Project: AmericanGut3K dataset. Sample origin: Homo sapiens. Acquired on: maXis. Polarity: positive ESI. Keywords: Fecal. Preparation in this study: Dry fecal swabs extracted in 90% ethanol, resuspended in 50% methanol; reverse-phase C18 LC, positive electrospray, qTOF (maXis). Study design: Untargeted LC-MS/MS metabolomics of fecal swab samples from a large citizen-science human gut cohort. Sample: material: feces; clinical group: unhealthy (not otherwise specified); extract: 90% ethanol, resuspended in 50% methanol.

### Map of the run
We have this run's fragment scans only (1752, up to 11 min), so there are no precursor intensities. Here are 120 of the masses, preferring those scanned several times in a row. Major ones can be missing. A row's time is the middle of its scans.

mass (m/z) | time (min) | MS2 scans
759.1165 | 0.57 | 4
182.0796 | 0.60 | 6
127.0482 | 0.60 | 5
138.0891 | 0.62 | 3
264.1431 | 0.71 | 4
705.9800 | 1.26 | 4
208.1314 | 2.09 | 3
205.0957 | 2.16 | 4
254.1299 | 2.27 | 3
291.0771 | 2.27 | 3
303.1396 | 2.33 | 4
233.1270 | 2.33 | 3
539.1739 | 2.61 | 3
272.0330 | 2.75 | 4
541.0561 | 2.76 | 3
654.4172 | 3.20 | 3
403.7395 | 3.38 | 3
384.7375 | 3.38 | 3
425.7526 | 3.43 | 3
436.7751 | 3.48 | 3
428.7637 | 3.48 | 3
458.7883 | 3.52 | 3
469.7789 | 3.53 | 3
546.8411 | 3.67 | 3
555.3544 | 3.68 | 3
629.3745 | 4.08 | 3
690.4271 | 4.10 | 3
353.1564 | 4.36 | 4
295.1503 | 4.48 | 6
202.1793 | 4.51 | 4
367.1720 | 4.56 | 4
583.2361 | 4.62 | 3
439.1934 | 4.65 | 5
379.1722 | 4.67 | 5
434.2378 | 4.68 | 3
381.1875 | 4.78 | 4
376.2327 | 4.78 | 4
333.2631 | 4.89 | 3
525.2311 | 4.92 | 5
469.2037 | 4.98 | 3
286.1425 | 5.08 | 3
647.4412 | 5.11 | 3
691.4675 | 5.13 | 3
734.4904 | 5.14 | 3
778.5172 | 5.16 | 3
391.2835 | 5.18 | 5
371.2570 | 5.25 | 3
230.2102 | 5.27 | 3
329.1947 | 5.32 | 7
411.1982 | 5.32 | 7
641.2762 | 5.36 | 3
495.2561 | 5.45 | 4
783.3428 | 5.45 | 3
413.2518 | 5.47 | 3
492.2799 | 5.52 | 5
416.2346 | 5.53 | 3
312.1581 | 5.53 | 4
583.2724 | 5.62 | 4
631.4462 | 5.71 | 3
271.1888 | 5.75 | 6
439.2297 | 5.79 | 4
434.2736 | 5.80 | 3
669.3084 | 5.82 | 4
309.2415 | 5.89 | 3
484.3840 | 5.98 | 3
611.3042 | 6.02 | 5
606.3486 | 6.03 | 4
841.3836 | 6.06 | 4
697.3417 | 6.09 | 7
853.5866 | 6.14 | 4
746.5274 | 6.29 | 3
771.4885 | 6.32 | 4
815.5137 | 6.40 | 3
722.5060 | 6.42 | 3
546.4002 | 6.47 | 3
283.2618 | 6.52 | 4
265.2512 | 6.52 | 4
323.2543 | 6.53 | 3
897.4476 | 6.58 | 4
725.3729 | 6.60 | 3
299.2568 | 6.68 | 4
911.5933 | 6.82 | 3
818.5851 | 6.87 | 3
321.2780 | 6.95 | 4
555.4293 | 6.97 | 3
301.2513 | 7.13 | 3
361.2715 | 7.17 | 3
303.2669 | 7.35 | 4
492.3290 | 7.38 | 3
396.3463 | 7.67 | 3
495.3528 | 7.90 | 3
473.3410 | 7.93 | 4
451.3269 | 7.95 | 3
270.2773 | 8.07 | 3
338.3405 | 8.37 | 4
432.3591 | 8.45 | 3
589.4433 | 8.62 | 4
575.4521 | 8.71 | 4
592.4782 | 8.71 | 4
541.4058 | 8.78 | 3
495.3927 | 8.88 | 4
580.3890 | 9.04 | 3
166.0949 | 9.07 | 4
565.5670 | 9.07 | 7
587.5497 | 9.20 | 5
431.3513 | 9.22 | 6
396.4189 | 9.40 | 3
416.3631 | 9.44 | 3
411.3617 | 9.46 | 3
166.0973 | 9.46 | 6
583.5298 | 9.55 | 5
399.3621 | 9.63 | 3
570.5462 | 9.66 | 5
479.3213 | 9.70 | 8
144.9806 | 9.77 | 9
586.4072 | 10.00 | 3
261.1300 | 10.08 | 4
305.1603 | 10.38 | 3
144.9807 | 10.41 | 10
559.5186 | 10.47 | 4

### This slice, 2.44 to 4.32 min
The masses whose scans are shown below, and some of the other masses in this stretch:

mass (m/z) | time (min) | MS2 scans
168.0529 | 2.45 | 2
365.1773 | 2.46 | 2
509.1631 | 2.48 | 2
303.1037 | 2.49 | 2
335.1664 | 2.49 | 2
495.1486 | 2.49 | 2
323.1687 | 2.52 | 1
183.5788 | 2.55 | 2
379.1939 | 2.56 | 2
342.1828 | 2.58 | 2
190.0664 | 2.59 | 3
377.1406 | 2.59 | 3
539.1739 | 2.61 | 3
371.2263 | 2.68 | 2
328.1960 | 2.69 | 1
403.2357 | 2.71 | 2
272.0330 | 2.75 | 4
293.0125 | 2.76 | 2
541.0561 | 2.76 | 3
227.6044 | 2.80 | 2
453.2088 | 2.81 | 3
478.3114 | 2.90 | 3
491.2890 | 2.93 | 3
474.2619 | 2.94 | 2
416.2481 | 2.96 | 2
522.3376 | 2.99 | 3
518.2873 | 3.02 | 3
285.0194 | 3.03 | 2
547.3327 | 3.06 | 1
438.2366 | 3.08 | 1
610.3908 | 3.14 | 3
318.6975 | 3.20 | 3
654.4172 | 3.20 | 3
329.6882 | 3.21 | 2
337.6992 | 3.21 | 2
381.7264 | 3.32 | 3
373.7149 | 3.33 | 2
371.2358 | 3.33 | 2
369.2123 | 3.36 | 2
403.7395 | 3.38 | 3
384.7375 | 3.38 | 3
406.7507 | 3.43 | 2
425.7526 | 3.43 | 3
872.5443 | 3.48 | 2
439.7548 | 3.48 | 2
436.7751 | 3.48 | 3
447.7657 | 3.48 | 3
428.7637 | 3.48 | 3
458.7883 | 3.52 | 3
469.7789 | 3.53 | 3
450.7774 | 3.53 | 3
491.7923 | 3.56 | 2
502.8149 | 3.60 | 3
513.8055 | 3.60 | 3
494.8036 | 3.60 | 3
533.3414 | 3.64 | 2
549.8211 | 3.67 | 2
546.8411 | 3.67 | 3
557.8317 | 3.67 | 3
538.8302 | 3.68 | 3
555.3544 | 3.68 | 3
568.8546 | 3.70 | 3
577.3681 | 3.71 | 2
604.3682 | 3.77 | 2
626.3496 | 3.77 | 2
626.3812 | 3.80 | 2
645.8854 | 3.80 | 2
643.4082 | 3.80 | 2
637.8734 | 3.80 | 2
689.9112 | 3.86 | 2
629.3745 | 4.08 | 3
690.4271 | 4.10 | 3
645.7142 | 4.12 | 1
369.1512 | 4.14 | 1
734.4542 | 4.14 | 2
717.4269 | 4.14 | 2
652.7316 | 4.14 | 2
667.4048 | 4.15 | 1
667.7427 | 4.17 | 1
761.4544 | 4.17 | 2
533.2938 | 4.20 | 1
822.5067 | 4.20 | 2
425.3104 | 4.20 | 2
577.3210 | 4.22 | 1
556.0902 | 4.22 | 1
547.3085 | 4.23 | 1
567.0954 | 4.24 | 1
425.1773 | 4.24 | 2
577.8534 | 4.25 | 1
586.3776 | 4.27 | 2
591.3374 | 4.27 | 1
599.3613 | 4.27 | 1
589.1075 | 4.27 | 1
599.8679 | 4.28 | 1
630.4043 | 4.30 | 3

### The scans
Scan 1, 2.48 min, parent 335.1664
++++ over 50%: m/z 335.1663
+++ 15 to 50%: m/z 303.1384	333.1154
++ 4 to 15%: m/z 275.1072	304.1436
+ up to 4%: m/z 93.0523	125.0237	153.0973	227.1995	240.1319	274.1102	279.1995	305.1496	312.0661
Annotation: Losses from the precursor: CH4O to 303.1384. No formula scored well. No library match.

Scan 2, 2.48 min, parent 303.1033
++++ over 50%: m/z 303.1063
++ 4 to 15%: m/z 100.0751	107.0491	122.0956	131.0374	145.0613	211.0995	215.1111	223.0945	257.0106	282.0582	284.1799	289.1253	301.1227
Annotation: Fragments with one fitting formula: 100.0751 C5H10NO+. No formula scored well. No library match.

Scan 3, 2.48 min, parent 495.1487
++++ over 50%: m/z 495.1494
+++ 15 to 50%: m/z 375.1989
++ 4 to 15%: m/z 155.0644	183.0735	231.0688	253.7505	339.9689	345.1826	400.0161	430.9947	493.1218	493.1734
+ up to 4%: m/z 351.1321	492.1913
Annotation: No formula scored well. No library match.

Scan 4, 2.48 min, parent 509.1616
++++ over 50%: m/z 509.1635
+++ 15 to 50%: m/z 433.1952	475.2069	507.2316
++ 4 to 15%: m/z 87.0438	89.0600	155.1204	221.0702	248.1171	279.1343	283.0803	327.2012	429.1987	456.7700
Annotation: Losses from the precursor: SO3 to 429.1987. Fragments with one fitting formula: 87.0438 C4H7O2+. No formula scored well. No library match.

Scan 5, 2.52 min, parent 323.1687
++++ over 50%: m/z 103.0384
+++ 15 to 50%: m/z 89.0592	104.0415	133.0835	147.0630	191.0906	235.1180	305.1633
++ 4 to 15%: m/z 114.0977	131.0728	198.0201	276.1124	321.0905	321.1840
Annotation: Best ion formula, uncertain: C14H27O8+.
Peaks: 89.0592 = C4H9O2+; 103.0384 = C4H7O3+; 147.0630 = C6H11O4+ (loss of C8H16O4); 191.0906 = C8H15O5+ (loss of C6H12O3)

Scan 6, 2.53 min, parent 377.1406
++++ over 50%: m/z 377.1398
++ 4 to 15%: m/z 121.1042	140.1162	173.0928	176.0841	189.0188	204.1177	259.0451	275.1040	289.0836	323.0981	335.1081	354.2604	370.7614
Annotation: Best ion formula, uncertain: C14H26NaO10+. This scan alone may not settle the call.

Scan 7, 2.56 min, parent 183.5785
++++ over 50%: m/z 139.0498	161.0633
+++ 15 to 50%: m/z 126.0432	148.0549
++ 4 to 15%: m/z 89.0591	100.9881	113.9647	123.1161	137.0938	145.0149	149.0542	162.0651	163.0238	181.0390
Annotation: No formula scored well. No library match.

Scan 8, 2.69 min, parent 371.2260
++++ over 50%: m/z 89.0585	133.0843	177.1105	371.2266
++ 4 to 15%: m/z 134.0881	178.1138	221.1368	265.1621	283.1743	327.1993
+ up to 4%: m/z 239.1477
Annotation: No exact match. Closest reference: Nonaethylene glycol, OCCOCCOCCOCCOCCOCCOCCOCCOCCO ([M+H]+ 415.2538), shifted by -44.0262 (-C2H4O). So [M+H]+ of C16H34O9.
Peaks: 89.0585 = C4H9O2+; 221.1368 = C10H21O5+ (loss of C6H14O4); 239.1477 = C10H23O6+ (loss of C6H12O3); 265.1621 = C12H25O6+ (loss of C4H10O3); 327.1993 = C14H31O8+ (loss of C2H4O); 371.2266 = C16H35O9+ precursor

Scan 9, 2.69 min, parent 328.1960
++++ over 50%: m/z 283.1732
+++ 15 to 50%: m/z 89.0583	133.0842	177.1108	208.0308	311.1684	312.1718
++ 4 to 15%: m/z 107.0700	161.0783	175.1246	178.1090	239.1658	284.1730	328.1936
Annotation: Tentatively O=COCCOCCOCCOCCOCCOCCO (C13H26O8, [M+NH4]+).
Peaks: 89.0583 = C4H9O2+; 107.0700 = C4H11O3+; 161.0783 = C7H13O4+; 283.1732 = C12H27O7+ (loss of CH3NO); 311.1684 = C13H27O8+ (loss of NH3); 328.1936 = C13H30NO8+ precursor
Possible structures for C13H26O8 [M+NH4]+ (probability): O=COCCOCCOCCOCCOCCOCCO: 0.59; other: 0.41

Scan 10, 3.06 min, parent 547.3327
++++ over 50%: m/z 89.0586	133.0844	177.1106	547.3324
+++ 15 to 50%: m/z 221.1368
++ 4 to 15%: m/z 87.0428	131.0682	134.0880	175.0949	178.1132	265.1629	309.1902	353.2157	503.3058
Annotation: Level 3: related to the [M+H]+ ion of decaethylene glycol, OCCOCCOCCOCCOCCOCCOCCOCCOCCOCCO, with +C4H8O2 (+88.0524 Da). Formula C24H50O13, [M+H]+.
Peaks: 87.0428 = C4H7O2+; 89.0586 = C4H9O2+; 131.0682 = C6H11O3+; 175.0949 = C8H15O4+; 221.1368 = C10H21O5+; 265.1629 = C12H25O6+; 547.3324 = C24H51O13+ precursor

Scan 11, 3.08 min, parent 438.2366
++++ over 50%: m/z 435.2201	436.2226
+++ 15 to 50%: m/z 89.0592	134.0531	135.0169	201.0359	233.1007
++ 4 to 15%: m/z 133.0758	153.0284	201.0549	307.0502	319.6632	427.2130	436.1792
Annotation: Fragments with one fitting formula: 89.0592 C4H9O2+. No formula scored well. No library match.

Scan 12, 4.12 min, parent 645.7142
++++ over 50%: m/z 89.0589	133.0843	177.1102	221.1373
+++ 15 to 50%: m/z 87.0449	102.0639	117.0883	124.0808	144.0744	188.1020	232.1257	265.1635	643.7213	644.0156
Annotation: Fragments with one fitting formula: 144.0744 C5H10N3O2+, 89.0589 C4H9O2+. No formula scored well. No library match.

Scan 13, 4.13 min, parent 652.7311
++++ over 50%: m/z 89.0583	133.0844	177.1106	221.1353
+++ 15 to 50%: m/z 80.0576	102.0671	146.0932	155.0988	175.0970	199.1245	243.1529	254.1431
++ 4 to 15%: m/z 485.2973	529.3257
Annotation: Fragments with one fitting formula: 89.0583 C4H9O2+. No formula scored well. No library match.

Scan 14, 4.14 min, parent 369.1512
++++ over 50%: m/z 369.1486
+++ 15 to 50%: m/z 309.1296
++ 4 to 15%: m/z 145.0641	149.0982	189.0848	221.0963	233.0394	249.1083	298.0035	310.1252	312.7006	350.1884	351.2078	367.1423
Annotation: Best ion formula, uncertain: C16H26NaO8+.

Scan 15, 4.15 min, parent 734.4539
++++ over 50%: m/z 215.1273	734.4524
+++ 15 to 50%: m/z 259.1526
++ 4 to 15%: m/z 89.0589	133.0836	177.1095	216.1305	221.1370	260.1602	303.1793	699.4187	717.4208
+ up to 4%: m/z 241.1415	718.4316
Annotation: Losses from the precursor: NH3 to 717.4208. Fragments with one fitting formula: 89.0589 C4H9O2+. No formula scored well. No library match.

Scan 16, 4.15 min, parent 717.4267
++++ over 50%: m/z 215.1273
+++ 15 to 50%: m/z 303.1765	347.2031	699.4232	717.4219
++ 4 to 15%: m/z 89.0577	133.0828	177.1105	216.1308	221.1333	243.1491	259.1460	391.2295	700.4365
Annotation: The ion is C33H65O16+. This scan alone may not settle the call.

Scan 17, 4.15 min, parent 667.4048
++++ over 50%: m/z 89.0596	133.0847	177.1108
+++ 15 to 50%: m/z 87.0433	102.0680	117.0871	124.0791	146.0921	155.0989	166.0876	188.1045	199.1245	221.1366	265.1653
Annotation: Fragments with one fitting formula: 89.0596 C4H9O2+, 87.0433 C4H7O2+. No formula scored well. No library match.

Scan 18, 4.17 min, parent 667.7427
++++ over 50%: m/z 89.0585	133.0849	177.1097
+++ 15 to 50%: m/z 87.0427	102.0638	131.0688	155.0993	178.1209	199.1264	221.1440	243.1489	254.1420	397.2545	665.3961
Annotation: Fragments with one fitting formula: 89.0585 C4H9O2+, 87.0427 C4H7O2+. No formula scored well. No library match.

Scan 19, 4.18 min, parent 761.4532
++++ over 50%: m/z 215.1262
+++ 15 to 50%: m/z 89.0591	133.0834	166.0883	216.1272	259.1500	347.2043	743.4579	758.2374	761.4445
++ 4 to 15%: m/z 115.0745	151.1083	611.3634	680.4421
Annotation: Likely formula C35H68O17 ([M+H]+, ion C35H69O17+). This scan alone may not settle the call.
Peaks: 89.0591 = C4H9O2+; 115.0745 = C6H11O2+; 215.1262 = C11H19O4+; 259.1500 = C13H23O5+; 347.2043 = C17H31O7+; 761.4445 = C35H69O17+ precursor
Possible structures for C35H68O17 [M+H]+ (probability): O=C(O)CCCCCCCC(=O)OCCOCCOCCOCCOCCOCCOCCOCCOCCOCCOCCOCCOCCO (in silico): 0.15; other: 0.85

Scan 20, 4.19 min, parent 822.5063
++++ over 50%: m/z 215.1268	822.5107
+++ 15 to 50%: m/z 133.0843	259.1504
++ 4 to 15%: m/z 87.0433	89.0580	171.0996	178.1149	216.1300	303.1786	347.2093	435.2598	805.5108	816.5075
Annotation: Fragments with one fitting formula: 89.0580 C4H9O2+, 87.0433 C4H7O2+. No formula scored well. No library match.

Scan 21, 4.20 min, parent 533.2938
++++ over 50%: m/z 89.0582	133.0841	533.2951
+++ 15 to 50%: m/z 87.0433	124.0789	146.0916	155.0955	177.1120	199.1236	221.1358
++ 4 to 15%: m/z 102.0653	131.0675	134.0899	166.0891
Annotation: Fragments with one fitting formula: 89.0582 C4H9O2+, 87.0433 C4H7O2+. No formula scored well. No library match.

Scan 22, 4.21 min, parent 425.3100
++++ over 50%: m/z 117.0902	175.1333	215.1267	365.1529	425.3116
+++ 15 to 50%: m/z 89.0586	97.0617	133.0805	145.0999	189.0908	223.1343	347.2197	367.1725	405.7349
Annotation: [M+H]+ of C21H44O8; a weak lead is PPG (7), CC(O)COC(C)COC(C)COC(C)COC(C)COC(C)COC(C)CO or something close to it.

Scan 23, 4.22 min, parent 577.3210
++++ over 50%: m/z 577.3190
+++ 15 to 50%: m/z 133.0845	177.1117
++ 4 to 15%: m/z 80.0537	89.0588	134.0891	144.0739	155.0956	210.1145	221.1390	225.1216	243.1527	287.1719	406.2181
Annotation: Best ion formula, uncertain: C28H49O12+. This scan alone may not settle the call.

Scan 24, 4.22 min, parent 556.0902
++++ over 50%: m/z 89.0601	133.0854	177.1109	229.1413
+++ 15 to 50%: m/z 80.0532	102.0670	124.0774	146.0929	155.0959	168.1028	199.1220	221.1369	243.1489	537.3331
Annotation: No formula scored well. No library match.

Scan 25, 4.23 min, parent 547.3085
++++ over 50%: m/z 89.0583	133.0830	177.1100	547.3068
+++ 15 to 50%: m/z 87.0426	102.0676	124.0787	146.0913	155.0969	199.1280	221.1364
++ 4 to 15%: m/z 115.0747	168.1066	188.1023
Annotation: Fragments with one fitting formula: 115.0747 C6H11O2+, 89.0583 C4H9O2+, 87.0426 C4H7O2+. No formula scored well. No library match.

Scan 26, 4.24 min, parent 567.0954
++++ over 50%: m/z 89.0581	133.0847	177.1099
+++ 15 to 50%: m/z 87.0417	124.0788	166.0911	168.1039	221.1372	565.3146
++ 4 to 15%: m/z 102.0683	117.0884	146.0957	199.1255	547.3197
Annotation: Fragments with one fitting formula: 146.0957 C10H12N+, 89.0581 C4H9O2+. No formula scored well. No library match.

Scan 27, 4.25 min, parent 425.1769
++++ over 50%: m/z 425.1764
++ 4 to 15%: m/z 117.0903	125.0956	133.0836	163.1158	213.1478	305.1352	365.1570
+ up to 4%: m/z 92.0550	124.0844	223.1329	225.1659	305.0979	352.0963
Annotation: Fragments with one fitting formula: 125.0956 C8H13O+, 117.0903 C6H13O2+. No formula scored well. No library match.

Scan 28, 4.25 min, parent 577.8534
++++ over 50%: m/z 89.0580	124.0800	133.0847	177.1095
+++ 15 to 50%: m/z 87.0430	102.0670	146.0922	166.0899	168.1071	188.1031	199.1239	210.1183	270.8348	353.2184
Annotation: Fragments with one fitting formula: 89.0580 C4H9O2+, 87.0430 C4H7O2+. No formula scored well. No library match.

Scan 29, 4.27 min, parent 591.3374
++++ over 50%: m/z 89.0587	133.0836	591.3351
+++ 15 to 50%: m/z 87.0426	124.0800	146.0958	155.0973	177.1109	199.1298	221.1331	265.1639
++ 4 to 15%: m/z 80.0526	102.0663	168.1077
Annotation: Fragments with one fitting formula: 146.0958 C10H12N+, 89.0587 C4H9O2+, 87.0426 C4H7O2+. No formula scored well. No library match.

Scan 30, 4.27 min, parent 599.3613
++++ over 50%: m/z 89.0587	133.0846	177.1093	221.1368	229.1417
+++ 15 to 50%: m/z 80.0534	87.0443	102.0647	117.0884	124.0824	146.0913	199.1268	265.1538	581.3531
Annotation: Best ion formula, uncertain: C28H55O13+. This scan alone may not settle the call.
Peaks: 89.0587 = C4H9O2+; 221.1368 = C10H21O5+; 229.1417 = C12H21O4+

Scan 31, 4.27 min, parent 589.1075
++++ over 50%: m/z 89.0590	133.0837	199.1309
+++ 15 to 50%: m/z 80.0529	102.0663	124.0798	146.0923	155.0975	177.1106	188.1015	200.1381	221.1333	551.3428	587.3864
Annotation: Fragments with one fitting formula: 89.0590 C4H9O2+. No formula scored well. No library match.

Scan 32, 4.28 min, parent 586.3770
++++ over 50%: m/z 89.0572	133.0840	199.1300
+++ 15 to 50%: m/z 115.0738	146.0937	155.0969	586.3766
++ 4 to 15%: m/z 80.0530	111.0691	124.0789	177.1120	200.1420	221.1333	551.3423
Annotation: No formula scored well. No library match.

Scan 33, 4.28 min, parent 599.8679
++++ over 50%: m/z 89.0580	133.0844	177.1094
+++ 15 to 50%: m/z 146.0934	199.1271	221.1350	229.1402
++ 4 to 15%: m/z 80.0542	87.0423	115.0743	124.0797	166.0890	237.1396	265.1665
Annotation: Fragments with one fitting formula: 89.0580 C4H9O2+, 87.0423 C4H7O2+. No formula scored well. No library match.

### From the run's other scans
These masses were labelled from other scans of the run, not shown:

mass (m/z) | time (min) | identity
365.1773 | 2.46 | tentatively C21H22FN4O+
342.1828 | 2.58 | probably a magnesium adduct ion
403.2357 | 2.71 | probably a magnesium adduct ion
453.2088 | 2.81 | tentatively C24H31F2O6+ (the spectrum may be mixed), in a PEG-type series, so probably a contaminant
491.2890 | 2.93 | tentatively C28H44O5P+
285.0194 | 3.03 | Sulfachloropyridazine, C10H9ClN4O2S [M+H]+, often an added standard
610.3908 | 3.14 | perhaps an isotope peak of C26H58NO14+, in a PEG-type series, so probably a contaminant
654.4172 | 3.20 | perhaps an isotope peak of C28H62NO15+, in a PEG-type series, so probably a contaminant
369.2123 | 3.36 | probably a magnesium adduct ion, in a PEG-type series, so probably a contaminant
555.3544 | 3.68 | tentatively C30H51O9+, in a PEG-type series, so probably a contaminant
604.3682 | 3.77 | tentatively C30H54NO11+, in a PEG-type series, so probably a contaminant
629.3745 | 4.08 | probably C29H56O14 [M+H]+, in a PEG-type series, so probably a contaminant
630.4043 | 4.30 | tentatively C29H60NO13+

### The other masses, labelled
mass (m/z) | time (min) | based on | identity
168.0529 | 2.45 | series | likely an ethoxylated polymer, in a series 44.026 Da apart in neutral mass
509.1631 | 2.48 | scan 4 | unknown
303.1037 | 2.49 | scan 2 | unknown
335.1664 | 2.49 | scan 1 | unknown
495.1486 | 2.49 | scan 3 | unknown
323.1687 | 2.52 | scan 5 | tentatively C14H27O8+
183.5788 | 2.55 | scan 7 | unknown
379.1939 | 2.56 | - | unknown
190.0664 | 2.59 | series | likely an ethoxylated polymer, in a series 44.026 Da apart in neutral mass
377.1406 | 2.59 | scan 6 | tentatively C14H26NaO10+
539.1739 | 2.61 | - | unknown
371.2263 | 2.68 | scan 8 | probably C16H34O9 [M+H]+
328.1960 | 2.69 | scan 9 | tentatively O=COCCOCCOCCOCCOCCOCCO, C13H26O8 [M+NH4]+, usually a lab contaminant
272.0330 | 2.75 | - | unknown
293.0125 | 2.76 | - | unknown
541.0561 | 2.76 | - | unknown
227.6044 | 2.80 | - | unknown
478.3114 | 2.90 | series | likely an ethoxylated polymer, in a series 44.026 Da apart in neutral mass
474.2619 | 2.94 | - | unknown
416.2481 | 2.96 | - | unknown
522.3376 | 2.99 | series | likely an ethoxylated polymer, in a series 44.026 Da apart in neutral mass
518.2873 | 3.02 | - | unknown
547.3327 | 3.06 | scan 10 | probably C24H50O13 [M+H]+
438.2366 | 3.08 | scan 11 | unknown
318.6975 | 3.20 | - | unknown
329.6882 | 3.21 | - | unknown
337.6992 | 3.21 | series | likely an ethoxylated polymer, in a series 44.026 Da apart in neutral mass
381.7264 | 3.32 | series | likely an ethoxylated polymer, in a series 44.026 Da apart in neutral mass
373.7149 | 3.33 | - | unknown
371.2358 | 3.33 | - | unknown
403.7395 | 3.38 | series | likely an ethoxylated polymer, in a series 44.026 Da apart in neutral mass
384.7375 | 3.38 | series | likely an ethoxylated polymer, in a series 44.026 Da apart in neutral mass
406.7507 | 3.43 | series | likely an ethoxylated polymer, in a series 44.026 Da apart in neutral mass
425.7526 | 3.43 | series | likely an ethoxylated polymer, in a series 44.026 Da apart in neutral mass
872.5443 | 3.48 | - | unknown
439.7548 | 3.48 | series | likely an ethoxylated polymer, in a series 44.026 Da apart in neutral mass
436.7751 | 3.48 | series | likely an ethoxylated polymer, in a series 44.026 Da apart in neutral mass
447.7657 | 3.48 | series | likely an ethoxylated polymer, in a series 44.026 Da apart in neutral mass
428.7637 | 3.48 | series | likely an ethoxylated polymer, in a series 44.026 Da apart in neutral mass
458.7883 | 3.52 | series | likely an ethoxylated polymer, in a series 44.026 Da apart in neutral mass
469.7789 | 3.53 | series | likely an ethoxylated polymer, in a series 44.026 Da apart in neutral mass
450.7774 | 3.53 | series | likely an ethoxylated polymer, in a series 44.026 Da apart in neutral mass
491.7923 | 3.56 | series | likely an ethoxylated polymer, in a series 44.026 Da apart in neutral mass
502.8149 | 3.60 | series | likely an ethoxylated polymer, in a series 44.026 Da apart in neutral mass
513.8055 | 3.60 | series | likely an ethoxylated polymer, in a series 44.026 Da apart in neutral mass
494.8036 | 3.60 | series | likely an ethoxylated polymer, in a series 44.026 Da apart in neutral mass
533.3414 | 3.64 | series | likely an ethoxylated polymer, in a series 44.026 Da apart in neutral mass
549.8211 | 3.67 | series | likely an ethoxylated polymer, in a series 44.026 Da apart in neutral mass
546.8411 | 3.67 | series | likely an ethoxylated polymer, in a series 44.026 Da apart in neutral mass
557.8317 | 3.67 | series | likely an ethoxylated polymer, in a series 44.026 Da apart in neutral mass
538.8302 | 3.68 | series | likely an ethoxylated polymer, in a series 44.026 Da apart in neutral mass
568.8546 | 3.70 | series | likely an ethoxylated polymer, in a series 44.026 Da apart in neutral mass
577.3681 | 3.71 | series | likely an ethoxylated polymer, in a series 44.026 Da apart in neutral mass
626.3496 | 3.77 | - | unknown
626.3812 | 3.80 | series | likely an ethoxylated polymer, in a series 44.026 Da apart in neutral mass
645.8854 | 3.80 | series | likely an ethoxylated polymer, in a series 44.026 Da apart in neutral mass
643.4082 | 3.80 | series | likely an ethoxylated polymer, in a series 44.026 Da apart in neutral mass
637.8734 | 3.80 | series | likely an ethoxylated polymer, in a series 44.026 Da apart in neutral mass
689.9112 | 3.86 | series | likely an ethoxylated polymer, in a series 44.026 Da apart in neutral mass
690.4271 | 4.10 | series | likely an ethoxylated polymer, in a series 44.026 Da apart in neutral mass
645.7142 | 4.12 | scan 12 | unknown
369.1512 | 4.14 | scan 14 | tentatively C16H26NaO8+
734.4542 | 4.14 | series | likely an ethoxylated polymer, in a series 44.026 Da apart in neutral mass
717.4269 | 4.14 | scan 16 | probably C33H65O16+, in a PEG-type series, so probably a contaminant
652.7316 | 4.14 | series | likely an ethoxylated polymer, in a series 44.026 Da apart in neutral mass
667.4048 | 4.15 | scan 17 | unknown
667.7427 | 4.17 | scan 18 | unknown
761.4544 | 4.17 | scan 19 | probably C35H68O17 [M+H]+, in a PEG-type series, so probably a contaminant
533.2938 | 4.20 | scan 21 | unknown
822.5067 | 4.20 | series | likely an ethoxylated polymer, in a series 44.026 Da apart in neutral mass
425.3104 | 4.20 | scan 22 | tentatively PPG (7) or an isomer, C21H44O8 [M+H]+, usually a lab contaminant
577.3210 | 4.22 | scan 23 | tentatively C28H49O12+
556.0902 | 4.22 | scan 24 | unknown
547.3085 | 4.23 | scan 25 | unknown
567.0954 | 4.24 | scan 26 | unknown
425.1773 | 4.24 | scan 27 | unknown
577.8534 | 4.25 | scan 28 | unknown
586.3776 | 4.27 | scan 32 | unknown
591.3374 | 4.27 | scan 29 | unknown
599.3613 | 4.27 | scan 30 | tentatively C28H55O13+
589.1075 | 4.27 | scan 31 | unknown
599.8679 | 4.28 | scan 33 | unknown